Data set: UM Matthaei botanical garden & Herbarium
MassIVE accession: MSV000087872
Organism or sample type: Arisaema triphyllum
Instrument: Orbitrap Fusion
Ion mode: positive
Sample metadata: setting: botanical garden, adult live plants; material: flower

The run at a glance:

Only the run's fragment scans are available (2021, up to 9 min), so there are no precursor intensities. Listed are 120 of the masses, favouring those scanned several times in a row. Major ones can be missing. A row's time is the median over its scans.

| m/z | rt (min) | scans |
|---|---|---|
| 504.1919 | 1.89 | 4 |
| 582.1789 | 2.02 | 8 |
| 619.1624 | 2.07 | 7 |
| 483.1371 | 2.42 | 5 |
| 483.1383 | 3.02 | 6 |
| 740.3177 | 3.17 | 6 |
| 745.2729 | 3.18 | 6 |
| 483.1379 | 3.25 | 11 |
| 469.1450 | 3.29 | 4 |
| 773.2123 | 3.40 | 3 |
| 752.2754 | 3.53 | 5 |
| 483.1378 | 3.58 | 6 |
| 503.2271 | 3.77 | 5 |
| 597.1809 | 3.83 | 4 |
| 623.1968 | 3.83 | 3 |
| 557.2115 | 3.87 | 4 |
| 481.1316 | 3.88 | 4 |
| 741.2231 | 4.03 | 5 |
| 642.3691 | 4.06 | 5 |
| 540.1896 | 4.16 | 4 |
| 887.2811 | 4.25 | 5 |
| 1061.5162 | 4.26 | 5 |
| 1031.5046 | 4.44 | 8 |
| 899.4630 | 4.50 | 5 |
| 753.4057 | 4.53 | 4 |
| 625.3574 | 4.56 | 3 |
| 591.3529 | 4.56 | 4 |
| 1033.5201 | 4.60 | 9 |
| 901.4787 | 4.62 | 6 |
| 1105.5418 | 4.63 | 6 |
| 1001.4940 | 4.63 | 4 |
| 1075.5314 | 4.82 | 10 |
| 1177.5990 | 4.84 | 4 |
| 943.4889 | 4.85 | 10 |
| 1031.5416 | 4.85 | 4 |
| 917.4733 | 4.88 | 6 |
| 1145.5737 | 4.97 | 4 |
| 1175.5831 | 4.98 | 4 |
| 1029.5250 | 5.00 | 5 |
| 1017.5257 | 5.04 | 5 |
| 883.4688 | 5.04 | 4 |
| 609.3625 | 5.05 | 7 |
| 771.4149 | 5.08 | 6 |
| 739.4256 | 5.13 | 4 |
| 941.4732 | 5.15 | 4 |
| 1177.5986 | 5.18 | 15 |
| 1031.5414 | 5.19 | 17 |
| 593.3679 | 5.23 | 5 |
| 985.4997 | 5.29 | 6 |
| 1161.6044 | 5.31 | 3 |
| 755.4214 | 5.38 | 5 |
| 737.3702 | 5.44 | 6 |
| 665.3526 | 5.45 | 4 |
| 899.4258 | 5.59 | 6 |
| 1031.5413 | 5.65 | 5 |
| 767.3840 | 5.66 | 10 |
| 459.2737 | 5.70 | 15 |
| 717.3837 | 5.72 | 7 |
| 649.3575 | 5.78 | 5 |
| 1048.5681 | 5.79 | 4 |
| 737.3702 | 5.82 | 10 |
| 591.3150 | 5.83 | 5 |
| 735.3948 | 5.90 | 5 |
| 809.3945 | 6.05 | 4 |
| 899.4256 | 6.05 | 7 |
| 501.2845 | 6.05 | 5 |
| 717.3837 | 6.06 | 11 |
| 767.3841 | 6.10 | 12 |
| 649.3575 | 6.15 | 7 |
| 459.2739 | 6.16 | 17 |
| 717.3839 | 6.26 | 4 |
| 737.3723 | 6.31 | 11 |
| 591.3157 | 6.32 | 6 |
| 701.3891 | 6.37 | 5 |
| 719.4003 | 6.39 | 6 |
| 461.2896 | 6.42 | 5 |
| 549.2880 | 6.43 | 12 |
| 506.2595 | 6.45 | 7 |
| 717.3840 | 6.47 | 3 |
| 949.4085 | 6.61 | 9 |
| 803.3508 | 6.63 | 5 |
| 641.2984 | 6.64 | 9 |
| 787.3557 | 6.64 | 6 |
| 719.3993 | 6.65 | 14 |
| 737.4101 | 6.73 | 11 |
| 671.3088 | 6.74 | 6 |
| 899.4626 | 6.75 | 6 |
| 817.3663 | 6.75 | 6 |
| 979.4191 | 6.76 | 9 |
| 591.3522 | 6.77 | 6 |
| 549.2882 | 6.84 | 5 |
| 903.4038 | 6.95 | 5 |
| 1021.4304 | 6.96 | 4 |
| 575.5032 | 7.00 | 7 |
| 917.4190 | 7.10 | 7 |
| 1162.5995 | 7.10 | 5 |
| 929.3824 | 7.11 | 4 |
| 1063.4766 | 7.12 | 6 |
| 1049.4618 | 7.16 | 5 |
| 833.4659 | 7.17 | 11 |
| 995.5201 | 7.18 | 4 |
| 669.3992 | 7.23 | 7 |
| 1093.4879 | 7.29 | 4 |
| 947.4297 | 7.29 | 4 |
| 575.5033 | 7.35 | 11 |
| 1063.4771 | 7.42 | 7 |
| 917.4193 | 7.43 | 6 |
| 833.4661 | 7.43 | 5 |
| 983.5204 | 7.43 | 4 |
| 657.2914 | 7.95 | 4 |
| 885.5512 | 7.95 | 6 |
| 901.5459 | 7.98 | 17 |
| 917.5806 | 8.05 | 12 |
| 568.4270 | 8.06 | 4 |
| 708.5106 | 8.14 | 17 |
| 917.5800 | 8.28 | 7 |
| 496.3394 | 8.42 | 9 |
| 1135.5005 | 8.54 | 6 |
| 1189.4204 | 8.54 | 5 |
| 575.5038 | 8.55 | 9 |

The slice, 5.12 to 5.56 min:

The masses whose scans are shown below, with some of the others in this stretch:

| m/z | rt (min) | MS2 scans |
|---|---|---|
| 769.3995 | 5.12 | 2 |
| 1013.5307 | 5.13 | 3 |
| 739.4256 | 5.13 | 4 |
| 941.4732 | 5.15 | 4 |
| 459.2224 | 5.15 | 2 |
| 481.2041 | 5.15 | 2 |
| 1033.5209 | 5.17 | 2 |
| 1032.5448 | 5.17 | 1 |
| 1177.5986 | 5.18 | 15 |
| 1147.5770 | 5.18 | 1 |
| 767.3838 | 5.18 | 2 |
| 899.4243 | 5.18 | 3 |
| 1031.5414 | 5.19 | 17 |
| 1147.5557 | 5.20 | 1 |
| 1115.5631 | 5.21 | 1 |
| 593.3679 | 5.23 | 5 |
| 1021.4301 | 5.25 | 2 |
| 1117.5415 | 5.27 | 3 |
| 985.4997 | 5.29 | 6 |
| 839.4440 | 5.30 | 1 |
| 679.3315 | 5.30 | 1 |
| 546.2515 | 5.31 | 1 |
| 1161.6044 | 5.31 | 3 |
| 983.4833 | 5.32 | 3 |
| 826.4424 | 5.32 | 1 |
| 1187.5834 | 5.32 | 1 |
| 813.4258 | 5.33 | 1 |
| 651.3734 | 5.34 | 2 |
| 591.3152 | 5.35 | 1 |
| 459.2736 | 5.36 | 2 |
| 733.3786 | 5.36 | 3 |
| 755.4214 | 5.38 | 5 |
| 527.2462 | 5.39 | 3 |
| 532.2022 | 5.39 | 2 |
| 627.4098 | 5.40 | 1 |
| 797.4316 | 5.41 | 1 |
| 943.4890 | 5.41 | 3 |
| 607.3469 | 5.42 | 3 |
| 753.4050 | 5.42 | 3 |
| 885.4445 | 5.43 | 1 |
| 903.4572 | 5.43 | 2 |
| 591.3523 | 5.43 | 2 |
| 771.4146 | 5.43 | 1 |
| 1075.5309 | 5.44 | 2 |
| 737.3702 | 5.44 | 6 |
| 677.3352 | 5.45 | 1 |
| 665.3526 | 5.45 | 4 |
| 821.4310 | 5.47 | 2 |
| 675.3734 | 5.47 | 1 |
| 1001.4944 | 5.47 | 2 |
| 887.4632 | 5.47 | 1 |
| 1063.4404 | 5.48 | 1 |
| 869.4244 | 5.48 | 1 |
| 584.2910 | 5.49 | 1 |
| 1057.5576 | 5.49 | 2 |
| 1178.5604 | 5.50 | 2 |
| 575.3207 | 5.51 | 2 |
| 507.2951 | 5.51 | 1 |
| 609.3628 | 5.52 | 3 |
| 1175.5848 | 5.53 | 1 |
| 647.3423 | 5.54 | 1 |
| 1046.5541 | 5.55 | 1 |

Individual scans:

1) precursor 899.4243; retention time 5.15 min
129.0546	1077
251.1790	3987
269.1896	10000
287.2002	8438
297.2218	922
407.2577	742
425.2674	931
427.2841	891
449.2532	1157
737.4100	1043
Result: Ion formula probably C44H67O19+. (p = 0.82).
Peak formulas, by exact mass:
- m/z 297.2218 C21H29O+
- m/z 407.2577 C27H35O3+
- m/z 425.2674 C27H37O4+
- m/z 427.2841 C27H39O4+
- m/z 449.2532 C25H37O7+
- m/z 737.4100 C39H61O13+

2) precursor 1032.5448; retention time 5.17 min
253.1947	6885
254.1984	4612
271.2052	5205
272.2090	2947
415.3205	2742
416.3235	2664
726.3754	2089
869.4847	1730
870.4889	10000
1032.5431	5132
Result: The ion is C51H83O21+. What was isolated is the M+1 isotope of that ion.

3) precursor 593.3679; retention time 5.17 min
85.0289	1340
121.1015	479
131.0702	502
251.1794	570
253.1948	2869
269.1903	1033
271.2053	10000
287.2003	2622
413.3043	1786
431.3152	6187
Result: Likely formula C33H52O9 ([M+H]+, ion C33H53O9+). (p = 0.92). Class: Steroids and steroid derivatives.
Possible structures for C33H52O9 [M+H]+ (probability):
- nuatigenin 3-glucopyranoside, CC1C2C(CC3C4CC=C5CC(OC6OC(CO)C(O)C(O)C6O)CCC5(C)C4CCC32C)OC12CCC(C)(CO)O2: 0.07
- CC1C2C(CC3C4CC=C5CC(O)CCC5(C)C4CCC32C)OC12CCC(C)(COC1OC(CO)C(O)C(O)C1O)O2: 0.03
- none of these: 0.90
Peak formulas, by exact mass:
- m/z 85.0289 C4H5O2+
- m/z 121.1015 C9H13+
- m/z 131.0702 C6H11O3+
- m/z 253.1948 C19H25+
- m/z 271.2053 C19H27O+
- m/z 413.3043 C27H41O3+
- m/z 431.3152 C27H43O4+

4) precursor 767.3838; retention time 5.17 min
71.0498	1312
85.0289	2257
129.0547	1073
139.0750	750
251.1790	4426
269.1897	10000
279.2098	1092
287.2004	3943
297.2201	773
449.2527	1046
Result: The ion is C39H59O15+. (p = 0.92). Class: Steroids and steroid derivatives.
Peak formulas, by exact mass:
- m/z 71.0498 C4H7O+
- m/z 85.0289 C4H5O2+
- m/z 139.0750 C8H11O2+
- m/z 279.2098 C21H27+
- m/z 449.2527 C25H37O7+

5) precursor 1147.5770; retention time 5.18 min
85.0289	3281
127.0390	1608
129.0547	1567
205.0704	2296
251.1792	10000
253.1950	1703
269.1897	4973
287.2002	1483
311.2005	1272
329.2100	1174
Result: Ion formula probably C56H89O24+. What was isolated is the M+2 isotope of that ion. (p = 0.83)

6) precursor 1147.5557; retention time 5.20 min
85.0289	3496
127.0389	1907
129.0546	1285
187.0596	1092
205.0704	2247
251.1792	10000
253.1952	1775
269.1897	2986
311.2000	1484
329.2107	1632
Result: Ion formula probably C55H87O25+. This ion alone may not settle the call. (p = 0.75).
Peak formulas, by exact mass:
- m/z 85.0289 C4H5O2+
- m/z 187.0596 C8H11O5+
- m/z 205.0704 C8H13O6+
- m/z 253.1952 C19H25+
- m/z 311.2000 C21H27O2+
- m/z 329.2107 C21H29O3+

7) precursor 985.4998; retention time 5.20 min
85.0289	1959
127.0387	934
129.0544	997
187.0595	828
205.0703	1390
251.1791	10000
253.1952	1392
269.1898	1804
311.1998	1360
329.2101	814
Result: Likely formula C49H76O20 ([M+H]+, ion C49H77O20+). (p = 0.86). Class: Steroids and steroid derivatives.
Peak formulas, by exact mass:
- m/z 85.0289 C4H5O2+
- m/z 187.0595 C8H11O5+
- m/z 205.0703 C8H13O6+
- m/z 253.1952 C19H25+
- m/z 311.1998 C21H27O2+
- m/z 329.2101 C21H29O3+

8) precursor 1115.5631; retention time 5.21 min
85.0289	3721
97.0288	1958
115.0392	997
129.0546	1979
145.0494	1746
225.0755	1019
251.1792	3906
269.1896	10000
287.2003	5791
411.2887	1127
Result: Ion formula probably C55H87O23+. This ion alone may not settle the call. (p = 0.89).
Peak formulas, by exact mass:
- m/z 85.0289 C4H5O2+
- m/z 97.0288 C5H5O2+
- m/z 115.0392 C5H7O3+
- m/z 225.0755 C11H13O5+
- m/z 411.2887 C27H39O3+

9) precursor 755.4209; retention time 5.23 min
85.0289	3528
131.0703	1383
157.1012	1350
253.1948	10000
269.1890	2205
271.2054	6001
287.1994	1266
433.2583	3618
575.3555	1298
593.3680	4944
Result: Tentatively CC1C2C(CC3C4CC=C5CC(OC6OC(CO)C(O)C(O)C6O)CCC5(C)C4CCC32C)OC12CCC(C)(COC1OC(CO)C(O)C(O)C1O)O2 or a related isomer (C39H62O14, [M+H]+). (p = 0.51). Class: Steroids and steroid derivatives.
Possible structures for C39H62O14 [M+H]+ (probability):
- CC1C2C(CC3C4CC=C5CC(OC6OC(CO)C(O)C(O)C6O)CCC5(C)C4CCC32C)OC12CCC(C)(COC1OC(CO)C(O)C(O)C1O)O2: 0.13
- none of these: 0.87
Peak formulas, by exact mass:
- m/z 85.0289 C4H5O2+
- m/z 131.0703 C6H11O3+
- m/z 157.1012 C12H13+
- m/z 253.1948 C19H25+
- m/z 271.2054 C19H27O+
- m/z 433.2583 C25H37O6+
- m/z 593.3680 C33H53O9+

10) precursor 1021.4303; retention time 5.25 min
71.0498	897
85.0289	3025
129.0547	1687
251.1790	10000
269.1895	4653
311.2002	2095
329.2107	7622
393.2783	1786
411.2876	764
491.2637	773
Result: Small ions: 85.0289 C4H5O2+. Formula: undetermined. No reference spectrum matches.

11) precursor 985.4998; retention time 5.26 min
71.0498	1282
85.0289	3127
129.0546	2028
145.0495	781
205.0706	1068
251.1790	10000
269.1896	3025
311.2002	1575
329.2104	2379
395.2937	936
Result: Likely formula C49H76O20 ([M+H]+, ion C49H77O20+). (p = 0.85). Class: Steroids and steroid derivatives.
Peak formulas, by exact mass:
- m/z 71.0498 C4H7O+
- m/z 85.0289 C4H5O2+
- m/z 205.0706 C8H13O6+
- m/z 311.2002 C21H27O2+
- m/z 329.2104 C21H29O3+
- m/z 395.2937 C27H39O2+

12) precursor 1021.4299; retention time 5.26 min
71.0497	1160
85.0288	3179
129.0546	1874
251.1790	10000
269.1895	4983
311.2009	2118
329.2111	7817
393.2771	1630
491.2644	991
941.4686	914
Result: Small ions: 85.0288 C4H5O2+. Formula: undetermined. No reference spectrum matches.

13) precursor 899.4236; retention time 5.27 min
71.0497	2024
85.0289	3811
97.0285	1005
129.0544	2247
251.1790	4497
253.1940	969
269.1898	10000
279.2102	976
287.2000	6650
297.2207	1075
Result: Ion formula probably C44H67O19+. (p = 0.82).
Peak formulas, by exact mass:
- m/z 71.0497 C4H7O+
- m/z 85.0289 C4H5O2+
- m/z 97.0285 C5H5O2+
- m/z 279.2102 C21H27+
- m/z 297.2207 C21H29O+

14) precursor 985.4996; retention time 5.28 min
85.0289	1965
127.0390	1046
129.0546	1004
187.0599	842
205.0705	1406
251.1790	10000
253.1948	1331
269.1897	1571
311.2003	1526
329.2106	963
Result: Likely formula C49H76O20 ([M+H]+, ion C49H77O20+). (p = 0.86). Class: Steroids and steroid derivatives.
Peak formulas, by exact mass:
- m/z 85.0289 C4H5O2+
- m/z 187.0599 C8H11O5+
- m/z 205.0705 C8H13O6+
- m/z 253.1948 C19H25+
- m/z 311.2003 C21H27O2+
- m/z 329.2106 C21H29O3+

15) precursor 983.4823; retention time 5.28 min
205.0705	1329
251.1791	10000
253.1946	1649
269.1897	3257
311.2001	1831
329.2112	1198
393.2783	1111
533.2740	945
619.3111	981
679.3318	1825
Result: The ion is C49H75O20+. (p = 0.92). Class: Steroids and steroid derivatives.
Peak formulas, by exact mass:
- m/z 205.0705 C8H13O6+
- m/z 253.1946 C19H25+
- m/z 311.2001 C21H27O2+
- m/z 329.2112 C21H29O3+
- m/z 393.2783 C27H37O2+
- m/z 619.3111 C33H47O11+
- m/z 679.3318 C35H51O13+

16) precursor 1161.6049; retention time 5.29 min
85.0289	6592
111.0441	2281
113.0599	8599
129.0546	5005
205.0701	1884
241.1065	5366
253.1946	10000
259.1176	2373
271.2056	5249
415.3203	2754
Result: Tentatively CC1CCC2(OC1)OC1CC3C4CC=C5CC(OC6OC(CO)C(OC7OC(C)C(OC8OC(C)C(OC9OC(C)C(OC%10OC(C)C(O)C(O)C%10O)C(O)C9O)C(O)C8O)C(O)C7O)C(O)C6O)CCC5(C)C4CCC3(C)C1C2C or a related isomer (C57H92O24, [M+H]+). (p = 0.51).
Peak formulas, by exact mass:
- m/z 85.0289 C4H5O2+
- m/z 111.0441 C6H7O2+
- m/z 113.0599 C6H9O2+
- m/z 205.0701 C8H13O6+
- m/z 241.1065 C12H17O5+
- m/z 253.1946 C19H25+
- m/z 259.1176 C12H19O6+
- m/z 271.2056 C19H27O+
- m/z 415.3203 C27H43O3+

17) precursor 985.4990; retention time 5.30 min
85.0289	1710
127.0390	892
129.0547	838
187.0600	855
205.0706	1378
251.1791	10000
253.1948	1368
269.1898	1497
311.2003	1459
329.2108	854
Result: Likely formula C49H76O20 ([M+H]+, ion C49H77O20+). (p = 0.86). Class: Steroids and steroid derivatives.
Peak formulas, by exact mass:
- m/z 85.0289 C4H5O2+
- m/z 187.0600 C8H11O5+
- m/z 205.0706 C8H13O6+
- m/z 253.1948 C19H25+
- m/z 311.2003 C21H27O2+
- m/z 329.2108 C21H29O3+

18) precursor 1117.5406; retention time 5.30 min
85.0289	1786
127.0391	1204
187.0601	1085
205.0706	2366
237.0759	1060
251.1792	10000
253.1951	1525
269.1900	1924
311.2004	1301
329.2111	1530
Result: The ion is C54H85O24+. (p = 0.98). Class: Steroids and steroid derivatives.
Peak formulas, by exact mass:
- m/z 85.0289 C4H5O2+
- m/z 187.0601 C8H11O5+
- m/z 205.0706 C8H13O6+
- m/z 237.0759 C12H13O5+
- m/z 253.1951 C19H25+
- m/z 311.2004 C21H27O2+
- m/z 329.2111 C21H29O3+

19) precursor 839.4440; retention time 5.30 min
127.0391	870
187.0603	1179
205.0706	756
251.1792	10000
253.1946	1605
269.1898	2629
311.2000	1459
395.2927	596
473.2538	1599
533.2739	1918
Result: Likely formula C43H66O16 ([M+H]+, ion C43H67O16+). A better scan would help confirm this. (p = 0.72).
Peak formulas, by exact mass:
- m/z 187.0603 C8H11O5+
- m/z 205.0706 C8H13O6+
- m/z 253.1946 C19H25+
- m/z 311.2000 C21H27O2+
- m/z 473.2538 C27H37O7+
- m/z 533.2739 C29H41O9+

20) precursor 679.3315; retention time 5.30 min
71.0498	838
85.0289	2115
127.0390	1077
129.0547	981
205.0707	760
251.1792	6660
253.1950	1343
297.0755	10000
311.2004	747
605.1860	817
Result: Ion formula probably C35H51O13+. (p = 0.57).
Peak formulas, by exact mass:
- m/z 71.0498 C4H7O+
- m/z 85.0289 C4H5O2+
- m/z 205.0707 C8H13O6+
- m/z 253.1950 C19H25+
- m/z 297.0755 C17H13O5+
- m/z 311.2004 C21H27O2+

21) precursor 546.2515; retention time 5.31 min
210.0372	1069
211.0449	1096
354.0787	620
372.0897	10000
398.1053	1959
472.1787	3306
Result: Ion formula probably C23H41NNaO12+. This ion alone may not settle the call. (p = 0.57).
Peak formulas, by exact mass:
- m/z 210.0372 C7H9NNaO5+
- m/z 211.0449 C6H11O8+
- m/z 372.0897 C13H19NNaO10+
- m/z 472.1787 C19H31NNaO11+

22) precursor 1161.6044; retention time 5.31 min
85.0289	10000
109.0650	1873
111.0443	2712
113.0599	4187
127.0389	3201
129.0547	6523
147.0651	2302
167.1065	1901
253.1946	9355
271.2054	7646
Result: Tentatively CC1CCC2(OC1)OC1CC3C4CC=C5CC(OC6OC(CO)C(OC7OC(C)C(OC8OC(C)C(OC9OC(C)C(OC%10OC(C)C(O)C(O)C%10O)C(O)C9O)C(O)C8O)C(O)C7O)C(O)C6O)CCC5(C)C4CCC3(C)C1C2C or a related isomer (C57H92O24, [M+H]+). (p = 0.51).
Peak formulas, by exact mass:
- m/z 85.0289 C4H5O2+
- m/z 109.0650 C7H9O+
- m/z 111.0443 C6H7O2+
- m/z 113.0599 C6H9O2+
- m/z 147.0651 C6H11O4+
- m/z 167.1065 C10H15O2+
- m/z 253.1946 C19H25+
- m/z 271.2054 C19H27O+

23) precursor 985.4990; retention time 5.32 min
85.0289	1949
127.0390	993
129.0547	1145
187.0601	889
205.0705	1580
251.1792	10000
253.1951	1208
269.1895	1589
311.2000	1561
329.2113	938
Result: Likely formula C49H76O20 ([M+H]+, ion C49H77O20+). (p = 0.86).
Peak formulas, by exact mass:
- m/z 85.0289 C4H5O2+
- m/z 187.0601 C8H11O5+
- m/z 205.0705 C8H13O6+
- m/z 253.1951 C19H25+
- m/z 311.2000 C21H27O2+
- m/z 329.2113 C21H29O3+

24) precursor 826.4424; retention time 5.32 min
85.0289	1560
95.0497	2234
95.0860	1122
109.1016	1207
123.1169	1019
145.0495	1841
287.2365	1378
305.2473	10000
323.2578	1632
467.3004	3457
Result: Likely formula C38H64O18 ([M+NH4]+, ion C38H68NO18+). (p = 0.98). Class: Prenol lipids.
Peak formulas, by exact mass:
- m/z 85.0289 C4H5O2+
- m/z 95.0497 C6H7O+
- m/z 95.0860 C7H11+
- m/z 109.1016 C8H13+
- m/z 123.1169 C9H15+
- m/z 287.2365 C20H31O+
- m/z 305.2473 C20H33O2+
- m/z 323.2578 C20H35O3+
- m/z 467.3004 C26H43O7+

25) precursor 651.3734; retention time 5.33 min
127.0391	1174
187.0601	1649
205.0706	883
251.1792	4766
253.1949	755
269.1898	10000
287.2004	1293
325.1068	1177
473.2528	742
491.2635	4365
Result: The ion is C35H55O11+. (p = 1.00). Class: Steroids and steroid derivatives.
Peak formulas, by exact mass:
- m/z 187.0601 C8H11O5+
- m/z 205.0706 C8H13O6+
- m/z 253.1949 C19H25+
- m/z 325.1068 C19H17O5+
- m/z 473.2528 C27H37O7+
- m/z 491.2635 C27H39O8+

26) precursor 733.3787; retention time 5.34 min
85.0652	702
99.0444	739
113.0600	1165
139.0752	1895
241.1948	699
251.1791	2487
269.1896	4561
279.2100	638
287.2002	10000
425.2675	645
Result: Ion formula probably C39H57O13+. (p = 0.54).
Peak formulas, by exact mass:
- m/z 85.0652 C5H9O+
- m/z 99.0444 C5H7O2+
- m/z 113.0600 C6H9O2+
- m/z 139.0752 C8H11O2+
- m/z 241.1948 C18H25+
- m/z 279.2100 C21H27+
- m/z 425.2675 C27H37O4+

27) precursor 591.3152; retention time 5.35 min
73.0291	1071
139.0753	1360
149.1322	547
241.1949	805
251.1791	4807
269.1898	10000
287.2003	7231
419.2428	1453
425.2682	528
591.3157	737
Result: The ion is C32H47O10+. (p = 0.94).
Peak formulas, by exact mass:
- m/z 73.0291 C3H5O2+
- m/z 139.0753 C8H11O2+
- m/z 149.1322 C11H17+
- m/z 241.1949 C18H25+
- m/z 419.2428 C24H35O6+
- m/z 425.2682 C27H37O4+
- m/z 591.3157 C32H47O10+ (precursor)

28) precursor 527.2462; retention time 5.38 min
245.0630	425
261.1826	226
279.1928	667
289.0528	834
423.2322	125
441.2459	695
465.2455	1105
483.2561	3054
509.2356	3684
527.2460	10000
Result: Likely formula C24H40O11 ([M+Na]+, ion C24H40NaO11+). (p = 0.74).
Peak formulas, by exact mass:
- m/z 245.0630 C8H14NaO7+
- m/z 261.1826 C15H26NaO2+
- m/z 279.1928 C15H28NaO3+
- m/z 289.0528 C9H14NaO9+
- m/z 441.2459 C21H38NaO8+
- m/z 465.2455 C23H38NaO8+
- m/z 483.2561 C23H40NaO9+
- m/z 509.2356 C24H38NaO10+
- m/z 527.2460 C24H40NaO11+ (precursor)

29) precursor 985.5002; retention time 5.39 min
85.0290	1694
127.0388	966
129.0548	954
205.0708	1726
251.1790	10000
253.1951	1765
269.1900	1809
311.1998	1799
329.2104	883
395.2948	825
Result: Likely formula C49H76O20 ([M+H]+, ion C49H77O20+). (p = 0.86). Class: Steroids and steroid derivatives.
Peak formulas, by exact mass:
- m/z 85.0290 C4H5O2+
- m/z 205.0708 C8H13O6+
- m/z 253.1951 C19H25+
- m/z 311.1998 C21H27O2+
- m/z 329.2104 C21H29O3+
- m/z 395.2948 C27H39O2+

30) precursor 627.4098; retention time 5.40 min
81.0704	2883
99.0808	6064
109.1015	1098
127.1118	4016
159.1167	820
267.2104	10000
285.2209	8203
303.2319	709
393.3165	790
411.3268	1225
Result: Small ions: 159.1167 C12H15+, 127.1118 C8H15O+, 109.1015 C8H13+, 99.0808 C6H11O+, 81.0704 C6H9+. Formula: undetermined. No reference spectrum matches.

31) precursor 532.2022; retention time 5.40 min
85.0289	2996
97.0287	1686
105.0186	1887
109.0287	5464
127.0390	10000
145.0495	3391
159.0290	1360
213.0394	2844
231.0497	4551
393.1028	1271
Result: Likely formula C23H30O13 ([M+NH4]+, ion C23H34NO13+). (p = 0.99).
Peak formulas, by exact mass:
- m/z 85.0289 C4H5O2+
- m/z 97.0287 C5H5O2+
- m/z 105.0186 C3H5O4+
- m/z 109.0287 C6H5O2+
- m/z 159.0290 C6H7O5+
- m/z 213.0394 C9H9O6+
- m/z 231.0497 C9H11O7+
- m/z 393.1028 C15H21O12+

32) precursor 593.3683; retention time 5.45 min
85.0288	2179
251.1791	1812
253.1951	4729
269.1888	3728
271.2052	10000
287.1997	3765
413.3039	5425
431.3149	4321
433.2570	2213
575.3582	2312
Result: Likely formula C33H52O9 ([M+H]+, ion C33H53O9+). (p = 0.91). Class: Steroids and steroid derivatives.
Possible structures for C33H52O9 [M+H]+ (probability):
- nuatigenin 3-glucopyranoside, CC1C2C(CC3C4CC=C5CC(OC6OC(CO)C(O)C(O)C6O)CCC5(C)C4CCC32C)OC12CCC(C)(CO)O2: 0.07
- CC1C2C(CC3C4CC=C5CC(O)CCC5(C)C4CCC32C)OC12CCC(C)(COC1OC(CO)C(O)C(O)C1O)O2: 0.03
- none of these: 0.90
Peak formulas, by exact mass:
- m/z 85.0288 C4H5O2+
- m/z 253.1951 C19H25+
- m/z 271.2052 C19H27O+
- m/z 413.3039 C27H41O3+
- m/z 431.3149 C27H43O4+
- m/z 575.3582 C33H51O8+

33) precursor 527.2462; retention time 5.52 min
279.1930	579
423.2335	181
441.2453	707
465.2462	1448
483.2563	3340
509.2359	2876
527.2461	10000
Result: Likely formula C24H40O11 ([M+Na]+, ion C24H40NaO11+). (p = 0.73).
Peak formulas, by exact mass:
- m/z 279.1930 C15H28NaO3+
- m/z 441.2453 C21H38NaO8+
- m/z 465.2462 C23H38NaO8+
- m/z 483.2563 C23H40NaO9+
- m/z 509.2359 C24H38NaO10+
- m/z 527.2461 C24H40NaO11+ (precursor)

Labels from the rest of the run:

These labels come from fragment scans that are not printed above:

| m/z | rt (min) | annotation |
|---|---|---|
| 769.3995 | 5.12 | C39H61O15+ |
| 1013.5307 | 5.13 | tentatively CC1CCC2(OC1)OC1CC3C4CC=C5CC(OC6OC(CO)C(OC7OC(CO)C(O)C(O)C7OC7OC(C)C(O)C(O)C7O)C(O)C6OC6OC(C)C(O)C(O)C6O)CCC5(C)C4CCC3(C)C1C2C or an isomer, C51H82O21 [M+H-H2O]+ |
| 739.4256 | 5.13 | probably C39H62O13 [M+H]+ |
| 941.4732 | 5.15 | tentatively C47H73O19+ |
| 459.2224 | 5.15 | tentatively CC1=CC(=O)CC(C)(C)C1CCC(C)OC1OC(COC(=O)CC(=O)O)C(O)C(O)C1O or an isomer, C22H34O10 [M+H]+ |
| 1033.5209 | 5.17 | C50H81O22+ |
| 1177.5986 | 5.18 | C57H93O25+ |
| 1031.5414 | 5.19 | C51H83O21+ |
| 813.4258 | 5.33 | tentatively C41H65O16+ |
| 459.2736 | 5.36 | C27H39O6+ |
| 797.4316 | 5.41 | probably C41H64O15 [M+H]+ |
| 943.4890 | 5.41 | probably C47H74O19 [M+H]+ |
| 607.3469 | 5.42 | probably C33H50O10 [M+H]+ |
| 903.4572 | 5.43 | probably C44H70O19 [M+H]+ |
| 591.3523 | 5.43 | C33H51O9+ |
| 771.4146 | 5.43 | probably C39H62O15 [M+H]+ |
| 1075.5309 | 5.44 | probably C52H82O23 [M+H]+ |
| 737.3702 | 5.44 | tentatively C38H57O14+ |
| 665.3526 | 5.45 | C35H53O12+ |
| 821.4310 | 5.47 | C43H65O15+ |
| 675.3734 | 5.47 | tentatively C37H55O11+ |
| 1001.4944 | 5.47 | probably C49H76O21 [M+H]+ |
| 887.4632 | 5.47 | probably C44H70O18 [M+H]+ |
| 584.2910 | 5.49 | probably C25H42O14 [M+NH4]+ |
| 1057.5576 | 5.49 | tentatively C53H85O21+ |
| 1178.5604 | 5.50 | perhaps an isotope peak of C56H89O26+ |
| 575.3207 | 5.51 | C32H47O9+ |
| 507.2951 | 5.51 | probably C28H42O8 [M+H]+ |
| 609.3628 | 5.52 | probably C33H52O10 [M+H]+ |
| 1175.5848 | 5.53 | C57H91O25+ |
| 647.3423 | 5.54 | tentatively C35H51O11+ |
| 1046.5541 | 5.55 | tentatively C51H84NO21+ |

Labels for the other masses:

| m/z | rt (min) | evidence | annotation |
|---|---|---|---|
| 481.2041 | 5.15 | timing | probably [M+Na]+ of the molecule that gives 459.2224 (C22H34O10) |
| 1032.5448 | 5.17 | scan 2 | perhaps an isotope peak of C51H83O21+ |
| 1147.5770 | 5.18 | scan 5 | perhaps an isotope peak of C56H89O24+ |
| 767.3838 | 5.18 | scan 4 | C39H59O15+ |
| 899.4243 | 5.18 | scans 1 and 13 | tentatively C44H67O19+ |
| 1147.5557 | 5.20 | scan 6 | tentatively C55H87O25+ |
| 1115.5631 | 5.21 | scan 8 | tentatively C55H87O23+ |
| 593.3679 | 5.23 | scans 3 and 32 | probably C33H52O9 [M+H]+ |
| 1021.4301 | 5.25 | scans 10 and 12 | not assigned |
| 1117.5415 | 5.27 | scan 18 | C54H85O24+ |
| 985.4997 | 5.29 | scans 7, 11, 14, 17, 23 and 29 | probably C49H76O20 [M+H]+ |
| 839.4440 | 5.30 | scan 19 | probably C43H66O16 [M+H]+ |
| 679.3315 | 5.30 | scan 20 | tentatively C35H51O13+ |
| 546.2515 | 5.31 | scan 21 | tentatively C23H41NNaO12+ |
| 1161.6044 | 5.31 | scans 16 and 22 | tentatively CC1CCC2(OC1)OC1CC3C4CC=C5CC(OC6OC(CO)C(OC7OC(C)C(OC8OC(C)C(OC9OC(C)C(OC%10OC(C)C(O)C(O)C%10O)C(O)C9O)C(O)C8O)C(O)C7O)C(O)C6O)CCC5(C)C4CCC3(C)C1C2C or an isomer, C57H92O24 [M+H]+ |
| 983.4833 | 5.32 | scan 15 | C49H75O20+ |
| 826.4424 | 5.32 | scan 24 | probably C38H64O18 [M+NH4]+ |
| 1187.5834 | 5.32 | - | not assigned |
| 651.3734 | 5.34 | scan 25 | C35H55O11+ |
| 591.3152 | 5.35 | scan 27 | C32H47O10+ |
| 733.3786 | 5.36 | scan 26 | tentatively C39H57O13+ |
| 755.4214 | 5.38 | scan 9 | tentatively CC1C2C(CC3C4CC=C5CC(OC6OC(CO)C(O)C(O)C6O)CCC5(C)C4CCC32C)OC12CCC(C)(COC1OC(CO)C(O)C(O)C1O)O2 or an isomer, C39H62O14 [M+H]+ |
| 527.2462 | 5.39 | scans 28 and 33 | probably C24H40O11 [M+Na]+ |
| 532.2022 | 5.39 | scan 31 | probably C23H30O13 [M+NH4]+ |
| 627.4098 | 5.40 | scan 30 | not assigned |
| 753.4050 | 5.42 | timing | probably [M+H-H2O]+ of the molecule that gives 771.4146 (C39H62O15) |
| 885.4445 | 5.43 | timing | probably [M+H-H2O]+ of the molecule that gives 903.4572 (C44H70O19) |
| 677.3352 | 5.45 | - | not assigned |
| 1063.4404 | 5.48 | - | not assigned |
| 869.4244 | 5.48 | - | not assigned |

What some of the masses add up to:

- At 5.15 min, 2 masses probably come from one molecule, tentatively CC1=CC(=O)CC(C)(C)C1CCC(C)OC1OC(COC(=O)CC(=O)O)C(O)C(O)C1O or an isomer (C22H34O10): 459.2224 [M+H]+ and 481.2041 [M+Na]+.
- At 5.43 min, 2 masses probably come from one molecule, C44H70O19: 903.4572 [M+H]+ and 885.4445 [M+H-H2O]+.
- At 5.43 min, 2 masses probably come from one molecule, C39H62O15: 771.4146 [M+H]+ and 753.4050 [M+H-H2O]+.